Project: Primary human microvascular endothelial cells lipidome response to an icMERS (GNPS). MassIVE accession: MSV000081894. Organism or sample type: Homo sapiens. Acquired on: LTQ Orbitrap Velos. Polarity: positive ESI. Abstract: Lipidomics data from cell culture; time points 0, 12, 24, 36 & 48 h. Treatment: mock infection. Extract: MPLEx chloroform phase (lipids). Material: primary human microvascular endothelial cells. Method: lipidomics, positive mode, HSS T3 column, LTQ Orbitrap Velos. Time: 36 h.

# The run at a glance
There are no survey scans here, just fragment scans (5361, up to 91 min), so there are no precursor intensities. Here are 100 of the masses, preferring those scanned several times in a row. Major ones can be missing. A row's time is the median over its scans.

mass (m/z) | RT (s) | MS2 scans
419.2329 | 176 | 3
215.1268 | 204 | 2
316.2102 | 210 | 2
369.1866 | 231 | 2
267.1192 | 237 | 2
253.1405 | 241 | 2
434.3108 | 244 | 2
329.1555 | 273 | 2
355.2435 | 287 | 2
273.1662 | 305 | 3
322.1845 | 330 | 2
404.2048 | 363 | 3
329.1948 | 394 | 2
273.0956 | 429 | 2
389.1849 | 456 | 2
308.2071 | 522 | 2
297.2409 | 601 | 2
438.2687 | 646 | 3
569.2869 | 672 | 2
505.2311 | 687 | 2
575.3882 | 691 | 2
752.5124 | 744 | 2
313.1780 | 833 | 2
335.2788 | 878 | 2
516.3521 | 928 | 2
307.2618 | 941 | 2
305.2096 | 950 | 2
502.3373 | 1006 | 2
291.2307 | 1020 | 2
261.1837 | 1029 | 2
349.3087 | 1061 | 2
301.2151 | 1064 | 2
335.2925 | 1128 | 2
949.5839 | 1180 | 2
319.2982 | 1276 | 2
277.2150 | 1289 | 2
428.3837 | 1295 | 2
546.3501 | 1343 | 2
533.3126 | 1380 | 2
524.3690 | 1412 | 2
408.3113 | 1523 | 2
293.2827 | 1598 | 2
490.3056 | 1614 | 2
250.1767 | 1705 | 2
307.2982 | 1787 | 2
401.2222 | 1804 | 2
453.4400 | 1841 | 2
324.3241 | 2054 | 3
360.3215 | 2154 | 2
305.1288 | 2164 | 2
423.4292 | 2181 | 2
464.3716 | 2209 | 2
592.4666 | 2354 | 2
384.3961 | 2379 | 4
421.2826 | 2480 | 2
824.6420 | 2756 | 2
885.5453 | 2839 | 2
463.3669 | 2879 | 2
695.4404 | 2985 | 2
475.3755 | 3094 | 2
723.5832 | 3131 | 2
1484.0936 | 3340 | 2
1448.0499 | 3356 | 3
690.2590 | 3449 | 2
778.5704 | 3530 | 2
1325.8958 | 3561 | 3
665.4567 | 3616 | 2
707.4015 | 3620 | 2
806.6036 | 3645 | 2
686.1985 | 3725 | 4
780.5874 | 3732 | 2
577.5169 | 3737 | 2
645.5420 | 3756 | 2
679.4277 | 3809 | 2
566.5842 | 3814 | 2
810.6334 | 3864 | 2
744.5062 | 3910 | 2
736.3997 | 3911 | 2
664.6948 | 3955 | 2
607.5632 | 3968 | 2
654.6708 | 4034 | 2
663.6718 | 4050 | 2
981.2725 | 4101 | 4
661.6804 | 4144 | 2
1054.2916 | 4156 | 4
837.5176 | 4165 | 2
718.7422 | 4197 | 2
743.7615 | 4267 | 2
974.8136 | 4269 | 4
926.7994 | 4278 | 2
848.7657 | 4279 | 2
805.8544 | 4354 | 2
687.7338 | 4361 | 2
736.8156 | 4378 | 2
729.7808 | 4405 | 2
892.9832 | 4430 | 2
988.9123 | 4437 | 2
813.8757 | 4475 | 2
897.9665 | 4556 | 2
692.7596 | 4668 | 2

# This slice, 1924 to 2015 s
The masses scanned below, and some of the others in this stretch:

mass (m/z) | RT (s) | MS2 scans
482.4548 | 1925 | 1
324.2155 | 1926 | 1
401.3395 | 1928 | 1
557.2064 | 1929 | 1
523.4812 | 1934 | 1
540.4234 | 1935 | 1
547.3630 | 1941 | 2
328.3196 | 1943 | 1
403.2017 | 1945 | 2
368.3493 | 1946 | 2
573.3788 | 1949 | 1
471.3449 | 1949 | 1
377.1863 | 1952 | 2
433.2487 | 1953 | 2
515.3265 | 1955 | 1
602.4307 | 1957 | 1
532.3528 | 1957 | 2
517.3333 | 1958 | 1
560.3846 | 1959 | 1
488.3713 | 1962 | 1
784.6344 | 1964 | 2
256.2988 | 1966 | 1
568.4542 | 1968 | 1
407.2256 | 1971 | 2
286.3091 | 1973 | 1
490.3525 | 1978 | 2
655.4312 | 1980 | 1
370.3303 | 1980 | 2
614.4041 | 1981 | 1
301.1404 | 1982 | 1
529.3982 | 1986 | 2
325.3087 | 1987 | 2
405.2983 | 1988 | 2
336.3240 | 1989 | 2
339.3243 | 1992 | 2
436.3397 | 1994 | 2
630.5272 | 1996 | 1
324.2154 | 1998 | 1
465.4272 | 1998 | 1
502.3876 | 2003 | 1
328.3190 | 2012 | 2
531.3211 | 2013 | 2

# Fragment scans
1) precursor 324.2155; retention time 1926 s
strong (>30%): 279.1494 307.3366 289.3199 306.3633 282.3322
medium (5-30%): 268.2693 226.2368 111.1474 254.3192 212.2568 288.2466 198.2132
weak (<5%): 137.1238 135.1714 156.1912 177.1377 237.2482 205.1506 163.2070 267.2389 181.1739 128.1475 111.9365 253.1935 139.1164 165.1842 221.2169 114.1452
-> Tentative composition C18H30NO4+. Some main peaks are unassigned, so the spectrum may be mixed.

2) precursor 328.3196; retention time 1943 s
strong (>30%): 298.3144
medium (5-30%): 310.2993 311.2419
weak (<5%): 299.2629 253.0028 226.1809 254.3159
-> Tentative composition C20H42NO2+.

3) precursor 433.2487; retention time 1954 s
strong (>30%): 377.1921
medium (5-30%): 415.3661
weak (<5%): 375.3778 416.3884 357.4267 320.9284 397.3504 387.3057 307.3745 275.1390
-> Tentative composition C25H38O4P+. A better scan would help confirm this. Some main peaks are unassigned, so the spectrum may be mixed.

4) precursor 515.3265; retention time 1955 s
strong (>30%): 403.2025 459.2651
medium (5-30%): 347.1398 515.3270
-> Ion C31H48O4P+, likely [M+H]+ of C31H47O4P; structure open. (p = 0.85).
Peak assignments:
515.3270 C31H48O4P+ precursor
459.2651 C27H40O4P+ (loss of C4H8)
403.2025 C23H32O4P+
347.1398 C19H24O4P+

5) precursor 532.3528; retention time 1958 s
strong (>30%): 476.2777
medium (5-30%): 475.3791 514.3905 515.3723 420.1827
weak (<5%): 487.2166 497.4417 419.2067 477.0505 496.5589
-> Tentative composition C31H51NO4P+. This ion alone may not settle the call. Some main peaks are unassigned, so the spectrum may be mixed.

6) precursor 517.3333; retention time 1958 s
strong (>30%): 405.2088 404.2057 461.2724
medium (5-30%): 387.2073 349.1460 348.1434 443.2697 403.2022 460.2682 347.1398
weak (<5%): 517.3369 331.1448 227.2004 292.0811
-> Tentative composition C31H48O4P+. What was isolated is the M+2 isotope of that ion.

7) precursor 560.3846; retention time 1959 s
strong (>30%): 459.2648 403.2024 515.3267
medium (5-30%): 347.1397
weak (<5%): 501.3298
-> Precursor loses C2H7N to 515.3267. Candidate ion formulas, none certain: C33H55NO4P+ 0.10. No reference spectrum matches.

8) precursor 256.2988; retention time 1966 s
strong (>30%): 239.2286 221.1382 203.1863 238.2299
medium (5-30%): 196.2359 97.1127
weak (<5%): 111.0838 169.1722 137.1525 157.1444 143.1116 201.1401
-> Tentative composition C17H38N+.

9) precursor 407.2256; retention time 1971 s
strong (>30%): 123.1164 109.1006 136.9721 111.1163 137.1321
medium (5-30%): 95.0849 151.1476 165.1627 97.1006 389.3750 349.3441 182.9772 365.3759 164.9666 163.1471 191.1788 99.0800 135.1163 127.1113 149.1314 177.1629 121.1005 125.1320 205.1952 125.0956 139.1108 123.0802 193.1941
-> Ion C20H39O4S2+, likely [M+H]+ of C20H38O4S2; structure open. (p = 0.77).
Peak assignments:
205.1952 C15H25+
193.1941 C14H25+
191.1788 C14H23+
182.9772 C4H7O4S2+
177.1629 C13H21+
165.1627 C12H21+
164.9666 C4H5O3S2+
163.1471 C12H19+
151.1476 C11H19+
149.1314 C11H17+
139.1108 C9H15O+
137.1321 C10H17+
136.9721 C3H5O2S2+
135.1163 C10H15+
127.1113 C8H15O+
125.1320 C9H17+
125.0956 C8H13O+
123.1164 C9H15+
123.0802 C8H11O+
121.1005 C9H13+
111.1163 C8H15+
109.1006 C8H13+
99.0800 C6H11O+
97.1006 C7H13+
95.0849 C7H11+

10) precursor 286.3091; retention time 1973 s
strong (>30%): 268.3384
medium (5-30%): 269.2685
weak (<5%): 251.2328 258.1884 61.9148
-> Tentative composition C18H40NO+. Some main peaks are unassigned, so the spectrum may be mixed.

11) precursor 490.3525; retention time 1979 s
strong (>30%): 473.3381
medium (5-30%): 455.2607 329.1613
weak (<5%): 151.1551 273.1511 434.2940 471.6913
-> Tentative composition C29H48NO5+. A better scan would help confirm this. Some main peaks are unassigned, so the spectrum may be mixed.

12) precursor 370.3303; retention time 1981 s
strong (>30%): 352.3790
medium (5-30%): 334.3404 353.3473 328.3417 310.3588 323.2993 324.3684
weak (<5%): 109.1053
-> Tentative composition C22H44NO3+. A better scan would help confirm this. Some main peaks are unassigned, so the spectrum may be mixed.

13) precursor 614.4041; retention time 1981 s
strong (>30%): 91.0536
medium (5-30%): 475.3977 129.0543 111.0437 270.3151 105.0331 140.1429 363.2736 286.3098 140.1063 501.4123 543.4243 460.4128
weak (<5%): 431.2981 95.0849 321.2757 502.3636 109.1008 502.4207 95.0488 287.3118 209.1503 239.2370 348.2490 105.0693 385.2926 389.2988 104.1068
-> Ion C36H56NO7+, likely [M+NH4]+ of C36H52O7; structure open. A better scan would help confirm this. (p = 0.72).
Peak assignments:
431.2981 C23H43O7+
363.2736 C19H39O6+
286.3098 C18H40NO+
270.3151 C18H40N+
129.0543 C6H9O3+
111.0437 C6H7O2+
105.0331 C7H5O+
95.0849 C7H11+
91.0536 C7H7+
Structure candidates for C36H52O7 [M+NH4]+, most likely first:
CCCCCCCCCCCCCCCC(=O)OCC(O)C1OC(c2ccccc2)OC2COC(c3ccccc3)OC21 (0.13)
CC(C)CCCCCCCCCCCCC(=O)OCC(O)C1OC(c2ccccc2)OC2COC(c3ccccc3)OC21 (0.07)
something else (0.80)

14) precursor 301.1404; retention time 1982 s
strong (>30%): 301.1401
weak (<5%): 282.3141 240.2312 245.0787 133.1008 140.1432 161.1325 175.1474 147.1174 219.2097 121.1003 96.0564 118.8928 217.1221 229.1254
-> Tentative composition C16H22NaO4+. The call may need more than this one scan.

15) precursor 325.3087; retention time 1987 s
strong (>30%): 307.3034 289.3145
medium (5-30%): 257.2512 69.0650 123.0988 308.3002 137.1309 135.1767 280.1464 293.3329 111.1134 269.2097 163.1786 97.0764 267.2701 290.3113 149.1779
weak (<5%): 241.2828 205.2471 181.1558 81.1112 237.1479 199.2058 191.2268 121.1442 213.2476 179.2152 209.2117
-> The ion is C21H41O2+. A better scan would help confirm this.

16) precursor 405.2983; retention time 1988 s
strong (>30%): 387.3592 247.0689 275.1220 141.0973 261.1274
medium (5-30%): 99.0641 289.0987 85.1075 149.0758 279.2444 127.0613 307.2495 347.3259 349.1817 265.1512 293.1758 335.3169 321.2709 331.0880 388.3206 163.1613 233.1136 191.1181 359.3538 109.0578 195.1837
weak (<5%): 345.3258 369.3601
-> The ion is C25H41O4+. A better scan would help confirm this. Some main peaks are unassigned, so the spectrum may be mixed.

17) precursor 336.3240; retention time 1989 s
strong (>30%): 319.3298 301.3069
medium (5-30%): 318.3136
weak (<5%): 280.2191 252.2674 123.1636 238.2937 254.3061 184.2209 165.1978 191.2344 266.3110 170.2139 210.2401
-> The ion is C22H42NO+. A better scan would help confirm this. Some main peaks are unassigned, so the spectrum may be mixed.

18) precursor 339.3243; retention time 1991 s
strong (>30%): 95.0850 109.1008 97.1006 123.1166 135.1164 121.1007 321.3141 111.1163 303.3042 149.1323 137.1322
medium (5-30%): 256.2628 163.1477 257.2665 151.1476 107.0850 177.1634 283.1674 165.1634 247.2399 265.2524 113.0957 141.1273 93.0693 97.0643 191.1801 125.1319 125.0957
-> Ion C22H43O2+, likely [M+H]+ of C22H42O2; structure open. (p = 0.94).
Peak assignments:
321.3141 C22H41O+ (loss of H2O)
303.3042 C22H39+ (loss of 2 H2O)
265.2524 C18H33O+ (loss of C4H10O)
177.1634 C13H21+
165.1634 C12H21+
163.1477 C12H19+
151.1476 C11H19+
149.1323 C11H17+
141.1273 C9H17O+
137.1322 C10H17+
135.1164 C10H15+
125.1319 C9H17+
125.0957 C8H13O+
123.1166 C9H15+
121.1007 C9H13+
113.0957 C7H13O+
111.1163 C8H15+
109.1008 C8H13+
107.0850 C8H11+
97.1006 C7H13+
97.0643 C6H9O+
95.0850 C7H11+
93.0693 C7H9+

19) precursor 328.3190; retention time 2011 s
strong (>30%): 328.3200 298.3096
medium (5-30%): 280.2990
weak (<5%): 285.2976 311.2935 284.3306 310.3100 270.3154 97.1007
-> Ion C20H42NO2+, likely [M+H]+ of C20H41NO2; structure open. (p = 0.89).
Peak assignments:
328.3200 C20H42NO2+ precursor
311.2935 C20H39O2+ (loss of NH3)
310.3100 C20H40NO+ (loss of H2O)
298.3096 C19H40NO+ (loss of CH2O)
284.3306 C19H42N+ (loss of CO2)
280.2990 C19H38N+ (loss of CH4O2)
Structure candidates for C20H41NO2 [M+H]+, most likely first:
NAE 18:0, CCCCCCCCCCCCCCCCCC(=O)NCCO (0.42)
N,N-Dimethylsphingosine, CCCCCCCCCCCCCC=CC(O)C(CO)N(C)C (0.03)
something else (0.55)

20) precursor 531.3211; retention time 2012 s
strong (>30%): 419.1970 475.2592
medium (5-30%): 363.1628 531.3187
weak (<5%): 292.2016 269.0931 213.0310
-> Tentative composition C31H48O5P+. (p = 0.62).
Peak assignments:
531.3187 C31H48O5P+ precursor
475.2592 C27H40O5P+ (loss of C4H8)
419.1970 C23H32O5P+

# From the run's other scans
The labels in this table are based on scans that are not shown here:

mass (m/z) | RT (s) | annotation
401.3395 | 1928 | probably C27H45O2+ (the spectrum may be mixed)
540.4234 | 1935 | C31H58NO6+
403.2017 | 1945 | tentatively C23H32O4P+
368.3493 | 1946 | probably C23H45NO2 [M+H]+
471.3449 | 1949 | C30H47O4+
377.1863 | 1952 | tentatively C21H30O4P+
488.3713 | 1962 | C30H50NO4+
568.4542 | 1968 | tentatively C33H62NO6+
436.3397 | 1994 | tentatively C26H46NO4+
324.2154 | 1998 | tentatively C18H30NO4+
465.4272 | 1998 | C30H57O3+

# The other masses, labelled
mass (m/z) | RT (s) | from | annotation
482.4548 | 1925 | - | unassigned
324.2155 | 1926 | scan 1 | tentatively C18H30NO4+ (the spectrum may be mixed)
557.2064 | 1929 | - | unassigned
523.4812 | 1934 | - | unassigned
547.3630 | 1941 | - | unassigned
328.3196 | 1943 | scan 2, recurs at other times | tentatively C20H42NO2+ (perhaps background, or a peak's tail)
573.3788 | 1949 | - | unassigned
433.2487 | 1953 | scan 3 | tentatively C25H38O4P+ (the spectrum may be mixed)
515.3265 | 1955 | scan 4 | probably C31H47O4P [M+H]+
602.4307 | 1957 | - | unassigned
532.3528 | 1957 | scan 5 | tentatively C31H51NO4P+ (the spectrum may be mixed)
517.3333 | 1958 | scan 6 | perhaps an isotope peak of C31H48O4P+
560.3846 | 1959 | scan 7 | unassigned
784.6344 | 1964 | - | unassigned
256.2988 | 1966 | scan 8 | tentatively C17H38N+
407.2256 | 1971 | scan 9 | probably C20H38O4S2 [M+H]+
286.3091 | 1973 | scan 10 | tentatively C18H40NO+ (the spectrum may be mixed)
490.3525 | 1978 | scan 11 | tentatively C29H48NO5+ (the spectrum may be mixed)
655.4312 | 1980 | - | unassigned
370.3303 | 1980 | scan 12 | tentatively C22H44NO3+ (the spectrum may be mixed)
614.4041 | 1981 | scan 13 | probably C36H52O7 [M+NH4]+
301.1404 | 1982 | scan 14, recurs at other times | tentatively C16H22NaO4+ (perhaps background, or a peak's tail)
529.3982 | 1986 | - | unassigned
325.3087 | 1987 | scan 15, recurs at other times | probably C21H41O2+ (perhaps background, or a peak's tail)
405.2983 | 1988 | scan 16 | probably C25H41O4+ (the spectrum may be mixed)
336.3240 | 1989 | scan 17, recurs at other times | probably C22H42NO+ (the spectrum may be mixed) (perhaps background, or a peak's tail)
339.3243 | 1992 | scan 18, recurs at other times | probably C22H42O2 [M+H]+ (perhaps background, or a peak's tail)
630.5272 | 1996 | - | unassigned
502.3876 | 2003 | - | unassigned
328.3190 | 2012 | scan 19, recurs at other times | probably C20H41NO2 [M+H]+ (perhaps background, or a peak's tail)
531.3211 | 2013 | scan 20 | tentatively C31H48O5P+